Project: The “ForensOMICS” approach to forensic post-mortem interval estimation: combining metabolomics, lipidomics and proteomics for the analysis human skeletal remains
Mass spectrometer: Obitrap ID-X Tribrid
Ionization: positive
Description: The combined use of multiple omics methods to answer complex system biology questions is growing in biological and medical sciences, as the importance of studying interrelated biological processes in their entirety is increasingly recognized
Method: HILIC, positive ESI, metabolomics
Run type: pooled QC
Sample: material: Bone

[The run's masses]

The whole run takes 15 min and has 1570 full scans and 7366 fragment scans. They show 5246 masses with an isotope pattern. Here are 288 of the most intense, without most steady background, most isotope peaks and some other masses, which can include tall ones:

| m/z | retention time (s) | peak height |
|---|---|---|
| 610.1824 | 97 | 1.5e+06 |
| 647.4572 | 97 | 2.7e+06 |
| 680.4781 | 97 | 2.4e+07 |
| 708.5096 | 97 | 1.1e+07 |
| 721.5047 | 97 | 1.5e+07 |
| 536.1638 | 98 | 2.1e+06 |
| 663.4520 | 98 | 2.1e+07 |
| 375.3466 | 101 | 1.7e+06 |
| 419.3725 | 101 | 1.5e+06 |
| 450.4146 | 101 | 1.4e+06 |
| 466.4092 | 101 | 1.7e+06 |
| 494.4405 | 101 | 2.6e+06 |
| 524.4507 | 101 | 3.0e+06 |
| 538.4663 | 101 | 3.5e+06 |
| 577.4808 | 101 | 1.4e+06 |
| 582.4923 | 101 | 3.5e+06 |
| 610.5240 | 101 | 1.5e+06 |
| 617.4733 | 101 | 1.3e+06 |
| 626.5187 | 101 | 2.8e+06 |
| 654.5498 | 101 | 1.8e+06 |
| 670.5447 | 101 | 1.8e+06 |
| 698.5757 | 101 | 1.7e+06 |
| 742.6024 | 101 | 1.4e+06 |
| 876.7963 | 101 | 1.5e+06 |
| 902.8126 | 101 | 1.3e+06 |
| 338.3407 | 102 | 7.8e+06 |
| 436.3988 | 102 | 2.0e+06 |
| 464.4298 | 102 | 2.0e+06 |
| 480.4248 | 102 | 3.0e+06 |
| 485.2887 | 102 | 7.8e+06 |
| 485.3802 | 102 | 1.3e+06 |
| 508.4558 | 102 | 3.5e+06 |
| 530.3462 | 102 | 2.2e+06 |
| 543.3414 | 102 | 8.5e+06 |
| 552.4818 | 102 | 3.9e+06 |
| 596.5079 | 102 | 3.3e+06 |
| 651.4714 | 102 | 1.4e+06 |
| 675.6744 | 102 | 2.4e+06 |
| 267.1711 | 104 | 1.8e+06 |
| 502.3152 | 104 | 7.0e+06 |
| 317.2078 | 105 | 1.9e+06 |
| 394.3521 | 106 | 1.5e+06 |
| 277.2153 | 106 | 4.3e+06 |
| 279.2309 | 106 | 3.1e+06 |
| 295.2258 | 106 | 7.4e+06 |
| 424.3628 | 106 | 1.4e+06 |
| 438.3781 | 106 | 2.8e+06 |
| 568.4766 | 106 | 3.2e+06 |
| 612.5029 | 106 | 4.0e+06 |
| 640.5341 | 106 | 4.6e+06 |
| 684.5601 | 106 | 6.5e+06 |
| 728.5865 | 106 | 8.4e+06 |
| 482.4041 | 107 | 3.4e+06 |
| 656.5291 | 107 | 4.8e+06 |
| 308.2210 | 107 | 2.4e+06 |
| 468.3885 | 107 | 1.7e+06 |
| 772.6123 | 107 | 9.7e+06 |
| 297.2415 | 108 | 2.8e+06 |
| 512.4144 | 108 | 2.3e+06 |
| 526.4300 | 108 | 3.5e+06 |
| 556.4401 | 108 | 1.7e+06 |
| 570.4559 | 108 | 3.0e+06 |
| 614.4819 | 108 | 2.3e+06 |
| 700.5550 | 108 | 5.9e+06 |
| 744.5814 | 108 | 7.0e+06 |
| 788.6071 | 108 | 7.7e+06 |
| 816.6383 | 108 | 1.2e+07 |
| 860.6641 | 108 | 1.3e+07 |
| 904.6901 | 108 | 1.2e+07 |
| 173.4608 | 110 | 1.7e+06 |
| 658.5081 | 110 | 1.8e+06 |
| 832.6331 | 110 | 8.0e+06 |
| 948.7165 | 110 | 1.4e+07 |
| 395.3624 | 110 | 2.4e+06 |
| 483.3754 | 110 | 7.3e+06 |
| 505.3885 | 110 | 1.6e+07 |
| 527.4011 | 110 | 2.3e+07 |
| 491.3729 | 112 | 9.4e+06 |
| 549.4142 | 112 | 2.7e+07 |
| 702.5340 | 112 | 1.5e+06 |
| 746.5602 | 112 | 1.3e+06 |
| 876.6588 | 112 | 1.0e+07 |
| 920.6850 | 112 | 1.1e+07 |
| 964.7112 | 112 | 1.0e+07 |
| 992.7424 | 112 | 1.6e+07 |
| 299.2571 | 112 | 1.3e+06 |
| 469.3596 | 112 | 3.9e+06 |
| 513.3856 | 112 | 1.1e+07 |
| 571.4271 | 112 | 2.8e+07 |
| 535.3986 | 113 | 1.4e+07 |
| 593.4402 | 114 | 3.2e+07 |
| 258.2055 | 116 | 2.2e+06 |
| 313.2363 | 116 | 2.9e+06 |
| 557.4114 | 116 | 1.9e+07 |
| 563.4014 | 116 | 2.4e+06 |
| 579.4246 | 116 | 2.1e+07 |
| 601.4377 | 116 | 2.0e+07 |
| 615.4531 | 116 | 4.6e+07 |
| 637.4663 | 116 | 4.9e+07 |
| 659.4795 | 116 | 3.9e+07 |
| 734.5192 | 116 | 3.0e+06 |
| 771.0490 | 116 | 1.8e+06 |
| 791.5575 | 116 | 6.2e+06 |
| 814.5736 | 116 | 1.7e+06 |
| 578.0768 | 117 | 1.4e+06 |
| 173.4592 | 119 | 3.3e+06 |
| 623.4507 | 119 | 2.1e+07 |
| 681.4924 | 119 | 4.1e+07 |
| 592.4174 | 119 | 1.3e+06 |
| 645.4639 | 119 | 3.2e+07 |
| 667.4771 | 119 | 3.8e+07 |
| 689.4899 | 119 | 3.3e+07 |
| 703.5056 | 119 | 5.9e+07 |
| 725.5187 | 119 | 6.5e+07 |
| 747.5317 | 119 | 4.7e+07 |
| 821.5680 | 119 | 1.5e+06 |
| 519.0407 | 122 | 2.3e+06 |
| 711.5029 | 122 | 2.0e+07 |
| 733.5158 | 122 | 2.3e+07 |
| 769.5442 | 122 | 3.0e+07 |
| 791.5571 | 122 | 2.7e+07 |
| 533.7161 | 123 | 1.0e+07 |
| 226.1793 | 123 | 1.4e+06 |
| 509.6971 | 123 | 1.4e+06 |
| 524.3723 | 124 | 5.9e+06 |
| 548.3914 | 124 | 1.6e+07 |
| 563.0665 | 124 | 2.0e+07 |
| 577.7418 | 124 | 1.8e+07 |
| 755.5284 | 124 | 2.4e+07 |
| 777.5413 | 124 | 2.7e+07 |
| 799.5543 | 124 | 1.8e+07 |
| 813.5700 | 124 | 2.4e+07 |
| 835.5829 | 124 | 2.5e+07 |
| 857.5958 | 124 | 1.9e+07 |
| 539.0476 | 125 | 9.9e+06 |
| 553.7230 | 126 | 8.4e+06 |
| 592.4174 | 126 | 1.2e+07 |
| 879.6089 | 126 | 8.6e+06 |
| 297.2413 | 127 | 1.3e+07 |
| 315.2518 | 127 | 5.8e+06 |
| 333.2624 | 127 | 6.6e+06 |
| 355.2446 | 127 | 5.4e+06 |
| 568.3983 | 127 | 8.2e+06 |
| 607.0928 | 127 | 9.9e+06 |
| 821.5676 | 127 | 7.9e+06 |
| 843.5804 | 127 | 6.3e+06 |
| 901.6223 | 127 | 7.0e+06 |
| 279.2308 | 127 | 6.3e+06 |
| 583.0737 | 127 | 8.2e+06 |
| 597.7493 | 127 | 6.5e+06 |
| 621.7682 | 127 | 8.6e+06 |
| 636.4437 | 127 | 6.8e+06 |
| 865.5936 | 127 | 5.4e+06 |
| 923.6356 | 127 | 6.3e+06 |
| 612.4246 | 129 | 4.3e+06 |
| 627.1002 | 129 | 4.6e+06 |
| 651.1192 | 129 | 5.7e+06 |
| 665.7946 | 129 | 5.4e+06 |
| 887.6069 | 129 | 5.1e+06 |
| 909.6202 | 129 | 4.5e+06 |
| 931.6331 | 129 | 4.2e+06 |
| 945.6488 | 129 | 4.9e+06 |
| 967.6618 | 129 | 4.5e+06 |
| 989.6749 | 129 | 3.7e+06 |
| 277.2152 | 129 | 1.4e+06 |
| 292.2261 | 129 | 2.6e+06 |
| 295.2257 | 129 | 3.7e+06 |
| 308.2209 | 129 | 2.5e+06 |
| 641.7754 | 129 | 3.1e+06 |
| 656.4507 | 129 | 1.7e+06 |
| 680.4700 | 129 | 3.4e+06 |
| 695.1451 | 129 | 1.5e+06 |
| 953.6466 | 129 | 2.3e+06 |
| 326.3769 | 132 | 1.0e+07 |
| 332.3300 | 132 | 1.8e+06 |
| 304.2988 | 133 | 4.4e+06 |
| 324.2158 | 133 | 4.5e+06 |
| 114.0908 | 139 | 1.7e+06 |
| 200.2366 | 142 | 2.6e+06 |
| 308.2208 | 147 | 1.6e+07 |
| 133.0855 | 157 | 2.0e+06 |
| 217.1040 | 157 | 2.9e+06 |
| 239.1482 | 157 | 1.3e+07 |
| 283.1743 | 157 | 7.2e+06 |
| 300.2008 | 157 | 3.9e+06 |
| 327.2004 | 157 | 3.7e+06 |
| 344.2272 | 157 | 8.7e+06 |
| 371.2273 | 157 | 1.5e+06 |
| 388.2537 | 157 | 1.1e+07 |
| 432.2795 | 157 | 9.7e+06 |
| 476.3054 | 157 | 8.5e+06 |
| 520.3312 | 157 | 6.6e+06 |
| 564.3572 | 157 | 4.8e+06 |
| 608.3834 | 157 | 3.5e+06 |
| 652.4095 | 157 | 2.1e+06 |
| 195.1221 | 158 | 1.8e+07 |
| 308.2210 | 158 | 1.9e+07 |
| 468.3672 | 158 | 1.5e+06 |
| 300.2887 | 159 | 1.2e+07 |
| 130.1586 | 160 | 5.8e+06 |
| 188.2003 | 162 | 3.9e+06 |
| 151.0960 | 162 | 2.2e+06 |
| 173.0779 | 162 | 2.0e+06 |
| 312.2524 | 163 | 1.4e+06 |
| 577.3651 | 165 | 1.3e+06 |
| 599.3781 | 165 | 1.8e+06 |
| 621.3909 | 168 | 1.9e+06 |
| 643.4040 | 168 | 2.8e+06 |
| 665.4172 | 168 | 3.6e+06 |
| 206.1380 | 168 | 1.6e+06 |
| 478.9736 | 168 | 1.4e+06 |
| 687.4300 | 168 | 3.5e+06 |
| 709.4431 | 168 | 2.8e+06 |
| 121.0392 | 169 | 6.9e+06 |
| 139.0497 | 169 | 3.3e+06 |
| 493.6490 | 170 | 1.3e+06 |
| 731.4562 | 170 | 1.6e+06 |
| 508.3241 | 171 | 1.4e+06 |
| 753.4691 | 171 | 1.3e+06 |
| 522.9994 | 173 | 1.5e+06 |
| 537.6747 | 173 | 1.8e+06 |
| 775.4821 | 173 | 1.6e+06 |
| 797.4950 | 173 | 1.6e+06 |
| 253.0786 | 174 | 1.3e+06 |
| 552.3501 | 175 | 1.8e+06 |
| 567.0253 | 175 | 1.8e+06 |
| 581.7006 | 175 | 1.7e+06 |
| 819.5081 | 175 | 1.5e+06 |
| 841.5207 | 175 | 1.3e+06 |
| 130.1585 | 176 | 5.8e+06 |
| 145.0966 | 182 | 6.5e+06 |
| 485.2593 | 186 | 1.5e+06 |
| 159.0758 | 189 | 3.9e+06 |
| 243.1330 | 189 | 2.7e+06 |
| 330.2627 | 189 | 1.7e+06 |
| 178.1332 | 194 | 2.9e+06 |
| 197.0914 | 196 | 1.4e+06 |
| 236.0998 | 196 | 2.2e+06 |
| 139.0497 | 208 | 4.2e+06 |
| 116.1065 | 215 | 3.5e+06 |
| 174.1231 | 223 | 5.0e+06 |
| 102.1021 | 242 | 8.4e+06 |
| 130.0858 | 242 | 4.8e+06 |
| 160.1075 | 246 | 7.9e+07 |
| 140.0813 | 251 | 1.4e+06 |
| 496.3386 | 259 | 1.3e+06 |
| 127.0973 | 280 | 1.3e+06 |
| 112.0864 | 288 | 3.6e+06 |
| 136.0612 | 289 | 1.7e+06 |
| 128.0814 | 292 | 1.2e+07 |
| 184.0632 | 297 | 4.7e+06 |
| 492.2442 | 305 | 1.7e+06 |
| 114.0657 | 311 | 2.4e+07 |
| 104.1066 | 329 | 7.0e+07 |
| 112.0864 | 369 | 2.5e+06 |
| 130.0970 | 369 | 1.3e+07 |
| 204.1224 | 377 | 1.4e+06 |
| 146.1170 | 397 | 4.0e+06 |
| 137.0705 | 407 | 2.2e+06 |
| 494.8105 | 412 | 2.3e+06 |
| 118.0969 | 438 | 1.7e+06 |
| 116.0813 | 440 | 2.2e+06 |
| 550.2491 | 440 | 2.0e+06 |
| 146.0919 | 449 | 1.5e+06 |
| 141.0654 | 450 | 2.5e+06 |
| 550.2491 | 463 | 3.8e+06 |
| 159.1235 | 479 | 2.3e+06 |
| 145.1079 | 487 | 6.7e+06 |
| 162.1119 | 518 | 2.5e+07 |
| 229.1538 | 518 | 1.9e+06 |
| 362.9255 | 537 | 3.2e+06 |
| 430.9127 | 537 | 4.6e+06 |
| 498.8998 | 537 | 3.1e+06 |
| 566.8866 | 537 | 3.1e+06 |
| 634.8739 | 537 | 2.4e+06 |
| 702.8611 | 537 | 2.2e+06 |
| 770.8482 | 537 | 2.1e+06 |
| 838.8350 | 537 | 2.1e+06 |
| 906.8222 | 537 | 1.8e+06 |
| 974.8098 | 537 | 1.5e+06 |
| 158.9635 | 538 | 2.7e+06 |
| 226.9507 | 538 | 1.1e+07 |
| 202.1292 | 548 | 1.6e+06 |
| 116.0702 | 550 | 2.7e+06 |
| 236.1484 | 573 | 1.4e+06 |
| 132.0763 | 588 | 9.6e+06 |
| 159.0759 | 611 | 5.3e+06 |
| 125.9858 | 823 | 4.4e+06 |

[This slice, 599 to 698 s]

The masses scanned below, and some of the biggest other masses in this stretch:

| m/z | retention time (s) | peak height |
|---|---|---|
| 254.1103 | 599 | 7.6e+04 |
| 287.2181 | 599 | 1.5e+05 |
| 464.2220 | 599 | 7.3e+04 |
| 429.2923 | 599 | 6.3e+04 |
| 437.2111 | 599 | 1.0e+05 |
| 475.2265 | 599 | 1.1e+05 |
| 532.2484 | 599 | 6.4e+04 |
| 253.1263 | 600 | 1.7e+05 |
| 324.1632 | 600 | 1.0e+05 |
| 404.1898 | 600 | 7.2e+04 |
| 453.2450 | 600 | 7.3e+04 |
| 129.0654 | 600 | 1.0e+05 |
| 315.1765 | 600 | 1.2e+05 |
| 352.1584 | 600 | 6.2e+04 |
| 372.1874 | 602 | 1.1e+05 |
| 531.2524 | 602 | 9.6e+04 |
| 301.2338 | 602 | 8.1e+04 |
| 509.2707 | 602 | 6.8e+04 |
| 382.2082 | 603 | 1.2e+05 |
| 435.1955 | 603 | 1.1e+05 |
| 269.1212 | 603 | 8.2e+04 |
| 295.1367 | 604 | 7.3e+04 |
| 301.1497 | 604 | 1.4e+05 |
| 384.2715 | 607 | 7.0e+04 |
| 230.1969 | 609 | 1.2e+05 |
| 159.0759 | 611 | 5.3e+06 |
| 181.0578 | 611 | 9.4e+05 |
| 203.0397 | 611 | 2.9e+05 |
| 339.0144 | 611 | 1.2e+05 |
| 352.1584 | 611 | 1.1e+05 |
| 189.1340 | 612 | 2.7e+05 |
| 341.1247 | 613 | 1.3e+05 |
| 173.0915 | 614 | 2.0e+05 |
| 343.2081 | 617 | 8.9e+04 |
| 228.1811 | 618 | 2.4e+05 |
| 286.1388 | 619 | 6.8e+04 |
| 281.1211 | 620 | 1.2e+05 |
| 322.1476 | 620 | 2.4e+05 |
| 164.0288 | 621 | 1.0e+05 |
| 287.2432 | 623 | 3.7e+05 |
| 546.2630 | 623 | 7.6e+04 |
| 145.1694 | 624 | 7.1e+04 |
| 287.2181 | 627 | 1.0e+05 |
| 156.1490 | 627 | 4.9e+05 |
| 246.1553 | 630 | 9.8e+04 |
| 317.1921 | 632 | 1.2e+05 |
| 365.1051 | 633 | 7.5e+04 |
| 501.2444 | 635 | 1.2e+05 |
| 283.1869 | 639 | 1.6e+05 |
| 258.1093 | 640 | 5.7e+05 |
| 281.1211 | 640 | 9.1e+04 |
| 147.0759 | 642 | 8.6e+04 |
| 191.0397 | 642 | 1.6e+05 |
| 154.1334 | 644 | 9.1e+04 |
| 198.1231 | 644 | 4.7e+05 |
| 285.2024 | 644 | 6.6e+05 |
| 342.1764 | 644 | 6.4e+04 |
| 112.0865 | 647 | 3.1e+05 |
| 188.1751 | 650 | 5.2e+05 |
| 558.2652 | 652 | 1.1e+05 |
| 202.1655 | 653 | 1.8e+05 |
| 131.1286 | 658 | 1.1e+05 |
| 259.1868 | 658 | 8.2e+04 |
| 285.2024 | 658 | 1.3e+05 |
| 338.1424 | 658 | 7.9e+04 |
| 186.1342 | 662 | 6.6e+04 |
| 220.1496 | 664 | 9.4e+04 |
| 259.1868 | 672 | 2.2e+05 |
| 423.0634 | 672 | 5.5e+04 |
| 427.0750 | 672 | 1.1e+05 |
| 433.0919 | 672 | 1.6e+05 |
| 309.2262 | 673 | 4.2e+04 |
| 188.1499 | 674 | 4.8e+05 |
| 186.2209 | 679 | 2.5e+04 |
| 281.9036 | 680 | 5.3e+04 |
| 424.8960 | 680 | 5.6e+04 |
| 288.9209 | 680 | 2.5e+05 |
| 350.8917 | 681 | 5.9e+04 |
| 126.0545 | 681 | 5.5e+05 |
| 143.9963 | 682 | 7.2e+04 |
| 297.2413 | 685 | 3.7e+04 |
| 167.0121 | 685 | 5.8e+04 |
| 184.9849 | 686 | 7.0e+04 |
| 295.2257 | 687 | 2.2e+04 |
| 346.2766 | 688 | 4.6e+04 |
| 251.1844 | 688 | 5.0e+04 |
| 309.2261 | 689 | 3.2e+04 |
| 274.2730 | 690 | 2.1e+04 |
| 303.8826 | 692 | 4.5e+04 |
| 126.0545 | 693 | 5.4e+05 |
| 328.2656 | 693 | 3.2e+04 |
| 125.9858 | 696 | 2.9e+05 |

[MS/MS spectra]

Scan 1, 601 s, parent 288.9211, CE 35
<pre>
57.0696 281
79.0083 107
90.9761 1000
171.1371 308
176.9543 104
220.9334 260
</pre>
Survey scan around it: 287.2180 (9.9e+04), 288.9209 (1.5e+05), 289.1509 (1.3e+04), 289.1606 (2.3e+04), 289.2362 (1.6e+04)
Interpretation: No formula scored well. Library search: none.

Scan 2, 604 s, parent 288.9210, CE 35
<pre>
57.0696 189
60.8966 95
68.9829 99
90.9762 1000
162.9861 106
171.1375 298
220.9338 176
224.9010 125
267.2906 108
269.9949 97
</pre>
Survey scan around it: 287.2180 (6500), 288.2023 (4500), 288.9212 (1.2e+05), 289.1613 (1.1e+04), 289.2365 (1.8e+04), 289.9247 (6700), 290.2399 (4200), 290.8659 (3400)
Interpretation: No formula scored well. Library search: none.

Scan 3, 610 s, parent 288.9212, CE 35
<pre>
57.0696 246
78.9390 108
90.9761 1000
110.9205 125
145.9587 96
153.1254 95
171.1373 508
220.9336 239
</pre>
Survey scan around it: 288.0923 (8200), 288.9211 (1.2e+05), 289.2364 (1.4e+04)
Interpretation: No formula scored well. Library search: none.

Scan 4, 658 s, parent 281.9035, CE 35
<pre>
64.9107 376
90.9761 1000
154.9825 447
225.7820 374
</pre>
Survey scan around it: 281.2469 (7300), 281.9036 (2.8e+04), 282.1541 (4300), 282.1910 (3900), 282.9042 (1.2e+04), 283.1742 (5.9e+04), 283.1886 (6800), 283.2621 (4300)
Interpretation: Reads as inorganic or metal-containing ion. Confidence 0.65.

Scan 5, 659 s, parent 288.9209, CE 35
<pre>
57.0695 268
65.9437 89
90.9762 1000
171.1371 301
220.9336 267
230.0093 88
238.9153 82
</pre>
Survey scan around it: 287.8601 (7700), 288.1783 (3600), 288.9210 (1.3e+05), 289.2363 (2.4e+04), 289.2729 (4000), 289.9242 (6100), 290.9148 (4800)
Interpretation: No formula scored well. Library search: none.

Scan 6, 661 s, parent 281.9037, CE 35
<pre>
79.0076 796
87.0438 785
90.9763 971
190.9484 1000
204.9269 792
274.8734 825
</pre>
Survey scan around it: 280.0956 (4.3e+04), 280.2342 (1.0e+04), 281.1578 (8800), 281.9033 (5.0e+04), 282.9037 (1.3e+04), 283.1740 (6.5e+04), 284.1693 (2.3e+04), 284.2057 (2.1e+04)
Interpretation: Reads as inorganic or metal-containing ion. Confidence 0.65.

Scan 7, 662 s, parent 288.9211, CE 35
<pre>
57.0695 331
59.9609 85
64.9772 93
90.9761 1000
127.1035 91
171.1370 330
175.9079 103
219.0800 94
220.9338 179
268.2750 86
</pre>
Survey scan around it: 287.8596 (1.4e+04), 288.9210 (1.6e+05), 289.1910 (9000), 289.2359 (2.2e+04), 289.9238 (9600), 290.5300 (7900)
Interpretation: No formula scored well. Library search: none.

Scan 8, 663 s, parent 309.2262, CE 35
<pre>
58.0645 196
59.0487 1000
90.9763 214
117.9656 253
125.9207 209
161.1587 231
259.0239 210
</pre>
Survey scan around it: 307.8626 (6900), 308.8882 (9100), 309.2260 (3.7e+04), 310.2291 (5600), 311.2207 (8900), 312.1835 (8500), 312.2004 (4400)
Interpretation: [M+H]+ of C15H32O6; best candidate, uncertain: PPG (5), CC(O)COC(C)COC(C)COC(C)COC(C)CO. Some main peaks are unassigned, so the spectrum may be mixed.

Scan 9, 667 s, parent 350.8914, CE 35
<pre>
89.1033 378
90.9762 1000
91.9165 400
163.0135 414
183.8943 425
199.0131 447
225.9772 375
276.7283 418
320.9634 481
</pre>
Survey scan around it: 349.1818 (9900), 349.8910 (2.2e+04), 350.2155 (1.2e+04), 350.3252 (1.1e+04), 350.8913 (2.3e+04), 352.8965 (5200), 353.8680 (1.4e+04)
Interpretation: Reads as inorganic or metal-containing ion. Confidence 0.65.

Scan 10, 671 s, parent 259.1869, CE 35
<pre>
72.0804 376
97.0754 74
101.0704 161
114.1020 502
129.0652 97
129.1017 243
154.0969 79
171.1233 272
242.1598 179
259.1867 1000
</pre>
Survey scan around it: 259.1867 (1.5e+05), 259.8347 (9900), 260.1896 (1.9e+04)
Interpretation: C10H23N6O2+; most likely C10H22N6O2 as [M+H]+. No structure assigned. Confidence 0.97.
Candidates for C10H22N6O2 [M+H]+, with the chance of each:
CC(N)C(=O)NCC(=O)NCCCCN=C(N)N (in silico) (19%)
none of these (81%)
Annotated peaks:
m/z 259.1867 C10H23N6O2+ precursor
m/z 242.1598 C10H20N5O2+ (NH3 lost)
m/z 171.1233 C7H15N4O+ (C3H8N2O lost)
m/z 154.0969 C7H12N3O+
m/z 129.1017 C6H13N2O+
m/z 129.0652 C5H9N2O2+
m/z 114.1020 C5H12N3+
m/z 101.0704 C4H9N2O+
m/z 97.0754 C5H9N2+
m/z 72.0804 C4H10N+

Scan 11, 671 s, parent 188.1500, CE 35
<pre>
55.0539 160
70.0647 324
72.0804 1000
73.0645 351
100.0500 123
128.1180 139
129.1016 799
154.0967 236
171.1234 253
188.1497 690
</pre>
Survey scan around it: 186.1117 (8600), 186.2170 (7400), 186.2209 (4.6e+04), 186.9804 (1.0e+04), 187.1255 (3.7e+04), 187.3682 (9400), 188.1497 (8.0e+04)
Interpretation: C7H18N5O+; most likely C7H17N5O as [M+H]+. No structure assigned. Confidence 0.97. Class: Carboxylic acids and derivatives.
Candidates for C7H17N5O [M+H]+, with the chance of each:
N=C(N)NCCCCNC(=O)CN (in silico) (12%)
N=C(N)NCC(=O)NCCCCN (in silico) (10%)
none of these (78%)
Annotated peaks:
m/z 188.1497 C7H18N5O+ precursor
m/z 171.1234 C7H15N4O+ (NH3 lost)
m/z 129.1016 C6H13N2O+ (CH5N3 lost)
m/z 128.1180 C6H14N3+ (CH4N2O lost)
m/z 100.0500 C3H6N3O+ (C4H12N2 lost)
m/z 73.0645 C4H9O+
m/z 72.0804 C4H10N+
m/z 70.0647 C4H8N+
m/z 55.0539 C4H7+

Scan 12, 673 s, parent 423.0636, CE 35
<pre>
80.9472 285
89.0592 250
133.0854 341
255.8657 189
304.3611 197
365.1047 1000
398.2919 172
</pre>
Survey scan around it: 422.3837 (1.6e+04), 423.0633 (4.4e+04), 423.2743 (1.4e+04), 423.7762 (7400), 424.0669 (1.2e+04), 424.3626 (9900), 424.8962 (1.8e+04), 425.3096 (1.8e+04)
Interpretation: No formula scored well. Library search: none.

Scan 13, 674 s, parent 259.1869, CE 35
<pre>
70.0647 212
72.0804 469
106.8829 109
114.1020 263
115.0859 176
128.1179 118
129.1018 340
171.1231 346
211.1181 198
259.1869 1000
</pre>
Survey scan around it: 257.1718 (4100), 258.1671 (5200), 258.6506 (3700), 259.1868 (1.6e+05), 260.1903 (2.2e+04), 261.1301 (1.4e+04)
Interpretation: C10H23N6O2+; most likely C10H22N6O2 as [M+H]+. No structure assigned. Confidence 0.94. Class: Carboxylic acids and derivatives.
Annotated peaks:
m/z 259.1869 C10H23N6O2+ precursor
m/z 171.1231 C7H15N4O+ (C3H8N2O lost)
m/z 129.1018 C6H13N2O+
m/z 128.1179 C6H14N3+
m/z 115.0859 C5H11N2O+
m/z 114.1020 C5H12N3+
m/z 72.0804 C4H10N+
m/z 70.0647 C4H8N+

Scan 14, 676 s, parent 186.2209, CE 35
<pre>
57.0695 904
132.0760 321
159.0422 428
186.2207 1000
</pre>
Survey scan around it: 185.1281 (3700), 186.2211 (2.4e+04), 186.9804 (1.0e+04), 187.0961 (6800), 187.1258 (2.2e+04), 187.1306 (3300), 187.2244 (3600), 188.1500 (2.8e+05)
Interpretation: Composition C12H28N+; not identified further. Confidence 0.97.
Annotated peaks:
m/z 186.2207 C12H28N+ precursor
m/z 57.0695 C4H9+

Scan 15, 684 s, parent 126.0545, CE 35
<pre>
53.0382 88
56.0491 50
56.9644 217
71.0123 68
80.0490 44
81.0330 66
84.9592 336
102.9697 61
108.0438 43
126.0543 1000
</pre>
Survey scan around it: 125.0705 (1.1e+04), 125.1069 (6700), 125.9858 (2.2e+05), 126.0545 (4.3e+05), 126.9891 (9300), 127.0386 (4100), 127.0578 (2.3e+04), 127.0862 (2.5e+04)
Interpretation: C6H8NO2+; most likely C6H7NO2 as [M+H]+. No structure assigned.

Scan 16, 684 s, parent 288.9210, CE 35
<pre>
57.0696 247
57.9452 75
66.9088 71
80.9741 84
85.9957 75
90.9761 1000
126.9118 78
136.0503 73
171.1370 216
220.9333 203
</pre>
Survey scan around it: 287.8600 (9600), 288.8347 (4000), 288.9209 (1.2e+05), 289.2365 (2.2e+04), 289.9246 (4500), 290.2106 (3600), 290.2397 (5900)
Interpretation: No formula scored well. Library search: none.

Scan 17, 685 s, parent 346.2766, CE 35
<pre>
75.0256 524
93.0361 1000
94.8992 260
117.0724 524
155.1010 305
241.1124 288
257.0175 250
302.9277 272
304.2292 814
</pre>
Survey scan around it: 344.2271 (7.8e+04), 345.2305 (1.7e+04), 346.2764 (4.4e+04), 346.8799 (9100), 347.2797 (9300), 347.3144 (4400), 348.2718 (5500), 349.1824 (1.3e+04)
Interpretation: Ion formula probably C19H40NO2S+. This scan alone may not settle the call. Confidence 0.78.
Annotated peaks:
m/z 304.2292 C16H34NO2S+ (C3H6 lost)
m/z 117.0724 C6H13S+
m/z 93.0361 C3H9OS+
m/z 75.0256 C3H7S+

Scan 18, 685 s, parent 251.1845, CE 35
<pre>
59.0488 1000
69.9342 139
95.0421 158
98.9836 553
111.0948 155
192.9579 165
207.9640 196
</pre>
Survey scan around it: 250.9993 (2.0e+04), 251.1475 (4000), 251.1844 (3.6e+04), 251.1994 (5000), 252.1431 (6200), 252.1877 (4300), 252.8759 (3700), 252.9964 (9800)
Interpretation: Ion formula probably C12H27O5+. Some main peaks are unassigned, so the spectrum may be mixed.

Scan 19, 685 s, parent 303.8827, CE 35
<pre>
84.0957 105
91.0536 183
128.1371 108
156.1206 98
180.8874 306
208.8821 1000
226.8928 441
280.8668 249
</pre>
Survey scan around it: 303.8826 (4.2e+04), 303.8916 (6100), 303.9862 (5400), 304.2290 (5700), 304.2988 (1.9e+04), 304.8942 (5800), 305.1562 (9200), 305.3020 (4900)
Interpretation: Reads as inorganic or metal-containing ion. Confidence 0.80.

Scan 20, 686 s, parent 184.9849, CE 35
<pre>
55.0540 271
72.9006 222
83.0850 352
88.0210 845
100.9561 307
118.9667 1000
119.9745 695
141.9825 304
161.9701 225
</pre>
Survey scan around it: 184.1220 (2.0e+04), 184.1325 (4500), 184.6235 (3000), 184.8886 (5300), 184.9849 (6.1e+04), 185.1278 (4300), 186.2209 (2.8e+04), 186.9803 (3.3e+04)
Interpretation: Reads as inorganic or metal-containing ion. Confidence 0.80.

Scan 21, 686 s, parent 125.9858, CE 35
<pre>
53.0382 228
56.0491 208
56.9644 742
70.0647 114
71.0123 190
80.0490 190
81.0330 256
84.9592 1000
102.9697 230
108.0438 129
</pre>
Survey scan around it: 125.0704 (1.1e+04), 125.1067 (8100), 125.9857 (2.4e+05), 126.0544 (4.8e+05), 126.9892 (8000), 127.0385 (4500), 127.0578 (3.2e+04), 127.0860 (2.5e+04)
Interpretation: Likely calcium adduct ion: CaC3H4NO2+. Confidence 0.60. The spectrum may be mixed.

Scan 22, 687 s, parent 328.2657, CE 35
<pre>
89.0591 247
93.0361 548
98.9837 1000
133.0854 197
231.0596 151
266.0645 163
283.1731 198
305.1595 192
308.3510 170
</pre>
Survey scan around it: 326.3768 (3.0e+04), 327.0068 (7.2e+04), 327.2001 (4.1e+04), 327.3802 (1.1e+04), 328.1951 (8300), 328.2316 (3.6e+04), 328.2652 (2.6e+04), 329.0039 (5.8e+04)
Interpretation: Ion formula probably C19H38NOS+. Another ion of the same compound would help confirm this. Some main peaks are unassigned, so the spectrum may be mixed. The spectrum may be mixed.

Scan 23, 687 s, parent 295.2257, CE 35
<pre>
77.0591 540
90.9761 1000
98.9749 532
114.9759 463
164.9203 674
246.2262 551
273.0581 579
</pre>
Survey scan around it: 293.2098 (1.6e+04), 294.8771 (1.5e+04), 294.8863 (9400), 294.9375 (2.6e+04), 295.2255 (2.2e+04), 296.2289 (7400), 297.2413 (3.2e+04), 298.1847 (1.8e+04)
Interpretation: Ion formula probably C18H31O3+. This scan alone may not settle the call. Some main peaks are unassigned, so the spectrum may be mixed. The spectrum may be mixed.

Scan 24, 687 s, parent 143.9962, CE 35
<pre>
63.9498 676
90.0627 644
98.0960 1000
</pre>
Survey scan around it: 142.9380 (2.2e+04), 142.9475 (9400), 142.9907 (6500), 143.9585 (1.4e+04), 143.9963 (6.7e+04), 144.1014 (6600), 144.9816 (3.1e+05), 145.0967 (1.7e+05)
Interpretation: Reads as inorganic or metal-containing ion. This scan alone may not settle the call. Confidence 0.76.

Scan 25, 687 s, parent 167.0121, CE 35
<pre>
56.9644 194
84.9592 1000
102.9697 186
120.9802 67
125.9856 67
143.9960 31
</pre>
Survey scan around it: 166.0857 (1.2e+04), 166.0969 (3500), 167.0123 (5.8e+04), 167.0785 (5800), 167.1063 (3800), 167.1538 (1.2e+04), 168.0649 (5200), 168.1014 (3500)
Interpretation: Likely calcium adduct ion: CaC5H7N2O2+. Confidence 0.89.

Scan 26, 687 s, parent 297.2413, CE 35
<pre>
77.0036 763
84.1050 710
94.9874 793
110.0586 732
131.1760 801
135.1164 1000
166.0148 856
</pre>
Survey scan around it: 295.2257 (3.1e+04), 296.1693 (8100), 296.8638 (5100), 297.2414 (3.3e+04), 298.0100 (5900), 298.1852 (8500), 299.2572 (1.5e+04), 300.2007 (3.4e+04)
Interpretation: Ion formula probably C18H33O3+. Some main peaks are unassigned, so the spectrum may be mixed.

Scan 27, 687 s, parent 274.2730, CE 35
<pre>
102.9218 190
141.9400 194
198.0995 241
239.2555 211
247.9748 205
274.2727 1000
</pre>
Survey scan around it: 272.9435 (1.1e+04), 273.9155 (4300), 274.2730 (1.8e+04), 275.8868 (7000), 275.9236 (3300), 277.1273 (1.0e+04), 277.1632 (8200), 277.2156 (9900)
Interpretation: Ion formula probably C16H36NO2+. Some main peaks are unassigned, so the spectrum may be mixed.

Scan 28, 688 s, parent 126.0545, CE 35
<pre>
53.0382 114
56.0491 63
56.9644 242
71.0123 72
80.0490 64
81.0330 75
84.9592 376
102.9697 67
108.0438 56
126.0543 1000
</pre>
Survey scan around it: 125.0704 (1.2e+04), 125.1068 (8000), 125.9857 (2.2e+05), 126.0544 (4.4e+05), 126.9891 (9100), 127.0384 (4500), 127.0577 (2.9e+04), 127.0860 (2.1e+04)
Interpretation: C6H8NO2+; most likely C6H7NO2 as [M+H]+. No structure assigned.

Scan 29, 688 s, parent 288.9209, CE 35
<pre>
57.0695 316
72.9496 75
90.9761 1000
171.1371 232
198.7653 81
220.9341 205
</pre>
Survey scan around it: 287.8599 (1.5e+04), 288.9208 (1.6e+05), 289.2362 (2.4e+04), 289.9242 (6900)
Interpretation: No formula scored well. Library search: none.

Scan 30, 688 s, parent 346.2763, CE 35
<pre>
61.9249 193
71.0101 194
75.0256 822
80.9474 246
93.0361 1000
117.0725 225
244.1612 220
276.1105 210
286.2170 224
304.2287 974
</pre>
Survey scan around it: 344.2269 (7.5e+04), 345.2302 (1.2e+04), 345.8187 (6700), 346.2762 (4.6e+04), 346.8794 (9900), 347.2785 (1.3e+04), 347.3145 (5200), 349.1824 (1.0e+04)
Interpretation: Ion formula probably C19H40NO2S+. This scan alone may not settle the call. Confidence 0.78.
Annotated peaks:
m/z 304.2287 C16H34NO2S+ (C3H6 lost)
m/z 117.0725 C6H13S+
m/z 93.0361 C3H9OS+
m/z 75.0256 C3H7S+

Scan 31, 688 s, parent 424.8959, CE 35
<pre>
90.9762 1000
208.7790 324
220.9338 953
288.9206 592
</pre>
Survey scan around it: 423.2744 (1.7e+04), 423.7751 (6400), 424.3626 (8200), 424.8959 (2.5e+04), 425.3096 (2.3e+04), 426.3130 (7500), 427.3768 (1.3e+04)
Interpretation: Reads as inorganic or metal-containing ion. This scan alone may not settle the call. Confidence 0.78. The spectrum may be mixed.

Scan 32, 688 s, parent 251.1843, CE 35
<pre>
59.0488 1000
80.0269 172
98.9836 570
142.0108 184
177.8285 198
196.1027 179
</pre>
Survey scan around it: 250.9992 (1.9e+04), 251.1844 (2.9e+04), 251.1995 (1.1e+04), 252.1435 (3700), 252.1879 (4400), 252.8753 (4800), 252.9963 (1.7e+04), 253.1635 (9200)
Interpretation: Composition C12H27O5+; not identified further. This scan alone may not settle the call. The spectrum may be mixed.

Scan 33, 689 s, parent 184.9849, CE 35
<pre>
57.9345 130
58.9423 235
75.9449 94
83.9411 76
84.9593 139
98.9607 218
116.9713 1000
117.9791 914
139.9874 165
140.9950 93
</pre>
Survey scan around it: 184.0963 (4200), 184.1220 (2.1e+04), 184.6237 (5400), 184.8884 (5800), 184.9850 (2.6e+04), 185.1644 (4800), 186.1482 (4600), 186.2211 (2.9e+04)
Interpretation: Reads as inorganic or metal-containing ion. Confidence 0.80.

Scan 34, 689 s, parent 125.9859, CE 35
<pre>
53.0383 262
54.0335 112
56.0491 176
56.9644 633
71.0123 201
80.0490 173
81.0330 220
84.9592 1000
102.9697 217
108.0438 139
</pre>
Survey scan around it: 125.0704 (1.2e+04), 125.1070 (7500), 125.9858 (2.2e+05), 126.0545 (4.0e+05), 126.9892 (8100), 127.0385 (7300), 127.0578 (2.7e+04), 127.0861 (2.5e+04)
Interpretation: Likely calcium adduct ion: CaC3H4NO2+. Confidence 0.65. The spectrum may be mixed.

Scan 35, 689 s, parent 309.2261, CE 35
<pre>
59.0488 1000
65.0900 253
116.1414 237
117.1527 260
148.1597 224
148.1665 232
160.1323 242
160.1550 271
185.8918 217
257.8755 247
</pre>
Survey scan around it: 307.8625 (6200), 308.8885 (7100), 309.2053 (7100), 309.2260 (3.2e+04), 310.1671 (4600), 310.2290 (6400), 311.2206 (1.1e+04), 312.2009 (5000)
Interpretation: Ion formula probably C15H33O6+. This scan alone may not settle the call. Some main peaks are unassigned, so the spectrum may be mixed.

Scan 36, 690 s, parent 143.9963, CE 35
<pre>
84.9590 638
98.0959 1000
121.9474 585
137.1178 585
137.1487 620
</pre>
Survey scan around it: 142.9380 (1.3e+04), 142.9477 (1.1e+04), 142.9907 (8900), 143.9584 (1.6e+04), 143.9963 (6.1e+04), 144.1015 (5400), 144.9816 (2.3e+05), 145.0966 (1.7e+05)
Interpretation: Reads as inorganic or metal-containing ion. This scan alone may not settle the call. Confidence 0.78.

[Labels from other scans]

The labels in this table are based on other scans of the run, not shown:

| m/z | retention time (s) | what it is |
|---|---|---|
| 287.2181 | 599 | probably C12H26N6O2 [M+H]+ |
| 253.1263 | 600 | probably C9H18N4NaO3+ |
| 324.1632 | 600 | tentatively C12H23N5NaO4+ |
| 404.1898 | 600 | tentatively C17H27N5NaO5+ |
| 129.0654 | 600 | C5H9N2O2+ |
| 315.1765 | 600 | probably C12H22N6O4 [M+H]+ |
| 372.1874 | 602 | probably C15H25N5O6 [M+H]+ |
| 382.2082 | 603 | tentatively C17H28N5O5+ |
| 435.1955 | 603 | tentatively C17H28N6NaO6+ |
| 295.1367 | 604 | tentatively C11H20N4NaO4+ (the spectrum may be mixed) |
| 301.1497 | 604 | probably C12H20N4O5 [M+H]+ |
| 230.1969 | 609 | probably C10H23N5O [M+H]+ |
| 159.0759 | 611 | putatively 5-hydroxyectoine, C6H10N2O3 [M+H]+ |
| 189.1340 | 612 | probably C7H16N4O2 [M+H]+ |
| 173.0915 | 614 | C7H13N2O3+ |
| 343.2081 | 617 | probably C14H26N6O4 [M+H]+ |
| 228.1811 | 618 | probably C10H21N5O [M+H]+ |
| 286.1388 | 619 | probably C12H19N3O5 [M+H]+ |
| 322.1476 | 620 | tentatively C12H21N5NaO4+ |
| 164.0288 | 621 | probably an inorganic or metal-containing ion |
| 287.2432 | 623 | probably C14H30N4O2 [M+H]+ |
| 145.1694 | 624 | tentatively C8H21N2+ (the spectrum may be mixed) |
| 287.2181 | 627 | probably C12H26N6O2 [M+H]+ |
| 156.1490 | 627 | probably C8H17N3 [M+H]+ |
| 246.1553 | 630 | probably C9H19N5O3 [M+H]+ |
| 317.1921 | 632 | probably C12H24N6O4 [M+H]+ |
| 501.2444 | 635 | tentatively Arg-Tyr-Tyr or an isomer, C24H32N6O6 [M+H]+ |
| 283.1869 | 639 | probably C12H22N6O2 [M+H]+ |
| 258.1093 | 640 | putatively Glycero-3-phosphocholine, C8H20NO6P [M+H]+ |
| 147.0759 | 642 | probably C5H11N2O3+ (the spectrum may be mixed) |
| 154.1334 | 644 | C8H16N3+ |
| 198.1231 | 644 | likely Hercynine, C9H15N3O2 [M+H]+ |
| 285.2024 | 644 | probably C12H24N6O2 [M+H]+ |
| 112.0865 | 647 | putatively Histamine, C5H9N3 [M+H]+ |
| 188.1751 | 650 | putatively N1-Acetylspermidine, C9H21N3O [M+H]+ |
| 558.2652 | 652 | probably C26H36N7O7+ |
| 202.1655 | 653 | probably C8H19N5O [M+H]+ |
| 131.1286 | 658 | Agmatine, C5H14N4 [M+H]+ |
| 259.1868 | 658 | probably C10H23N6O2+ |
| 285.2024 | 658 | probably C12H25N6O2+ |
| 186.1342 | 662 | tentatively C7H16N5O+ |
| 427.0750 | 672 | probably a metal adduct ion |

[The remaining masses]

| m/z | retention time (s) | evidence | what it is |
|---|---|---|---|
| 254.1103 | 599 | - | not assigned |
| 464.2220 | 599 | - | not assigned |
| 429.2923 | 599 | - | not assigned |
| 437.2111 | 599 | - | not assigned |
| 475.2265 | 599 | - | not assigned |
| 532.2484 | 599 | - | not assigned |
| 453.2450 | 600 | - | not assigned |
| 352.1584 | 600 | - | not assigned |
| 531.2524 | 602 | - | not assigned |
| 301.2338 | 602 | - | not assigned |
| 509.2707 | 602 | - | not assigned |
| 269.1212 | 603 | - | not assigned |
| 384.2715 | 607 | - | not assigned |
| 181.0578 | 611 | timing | probably [M+Na]+ of the molecule that gives 159.0759 (putatively 5-hydroxyectoine) |
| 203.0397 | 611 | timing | probably [M+2Na-H]+ of the molecule that gives 159.0759 (putatively 5-hydroxyectoine) |
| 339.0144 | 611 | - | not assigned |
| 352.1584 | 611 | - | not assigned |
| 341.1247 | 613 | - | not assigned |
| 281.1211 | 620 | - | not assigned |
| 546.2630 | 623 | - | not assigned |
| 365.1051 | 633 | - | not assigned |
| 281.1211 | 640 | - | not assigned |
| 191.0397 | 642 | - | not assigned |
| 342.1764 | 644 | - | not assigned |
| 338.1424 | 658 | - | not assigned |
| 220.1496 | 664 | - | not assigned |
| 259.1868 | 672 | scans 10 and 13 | probably C10H22N6O2 [M+H]+ |
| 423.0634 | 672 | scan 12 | not assigned |
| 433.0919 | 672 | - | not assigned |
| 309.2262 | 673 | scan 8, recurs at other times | tentatively PPG (5), C15H32O6 [M+H]+ (the spectrum may be mixed), usually a lab contaminant (perhaps background, or a peak's tail) |
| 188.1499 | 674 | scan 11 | probably C7H17N5O [M+H]+ |
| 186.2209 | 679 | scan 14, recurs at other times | C12H28N+ (perhaps background, or a peak's tail) |
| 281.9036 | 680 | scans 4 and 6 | probably an inorganic or metal-containing ion |
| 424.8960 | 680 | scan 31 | probably an inorganic or metal-containing ion |
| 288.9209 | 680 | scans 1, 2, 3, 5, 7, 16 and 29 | not assigned |
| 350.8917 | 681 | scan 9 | probably an inorganic or metal-containing ion |
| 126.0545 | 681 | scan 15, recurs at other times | probably C6H7NO2 [M+H]+ (perhaps background, or a peak's tail) |
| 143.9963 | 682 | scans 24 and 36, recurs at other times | probably an inorganic or metal-containing ion (perhaps background, or a peak's tail) |
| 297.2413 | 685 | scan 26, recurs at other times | tentatively C18H33O3+ (the spectrum may be mixed) (perhaps background, or a peak's tail) |
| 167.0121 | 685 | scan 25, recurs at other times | probably a calcium adduct ion (perhaps background, or a peak's tail) |
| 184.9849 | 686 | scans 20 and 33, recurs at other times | probably an inorganic or metal-containing ion (perhaps background, or a peak's tail) |
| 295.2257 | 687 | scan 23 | tentatively C18H31O3+ (the spectrum may be mixed) |
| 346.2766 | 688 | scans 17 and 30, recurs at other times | tentatively C19H40NO2S+ (perhaps background, or a peak's tail) |
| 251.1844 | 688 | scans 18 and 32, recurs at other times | tentatively C12H27O5+ (the spectrum may be mixed) (perhaps background, or a peak's tail) |
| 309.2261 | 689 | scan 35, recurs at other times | tentatively C15H33O6+ (the spectrum may be mixed) (perhaps background, or a peak's tail) |
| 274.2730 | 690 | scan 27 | tentatively C16H36NO2+ (the spectrum may be mixed) |
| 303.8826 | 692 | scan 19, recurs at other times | probably an inorganic or metal-containing ion (perhaps background, or a peak's tail) |
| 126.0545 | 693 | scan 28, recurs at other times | probably C6H7NO2 [M+H]+ (perhaps background, or a peak's tail) |
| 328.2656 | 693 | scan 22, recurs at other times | tentatively C19H38NOS+ (the spectrum may be mixed) (perhaps background, or a peak's tail) |
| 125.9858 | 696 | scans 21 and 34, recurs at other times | probably a calcium adduct ion (perhaps background, or a peak's tail) |

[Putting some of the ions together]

- At 611 s, 3 masses probably come from one molecule, putatively 5-hydroxyectoine (C6H10N2O3): 159.0759 [M+H]+, 181.0578 [M+Na]+ and 203.0397 [M+2Na-H]+.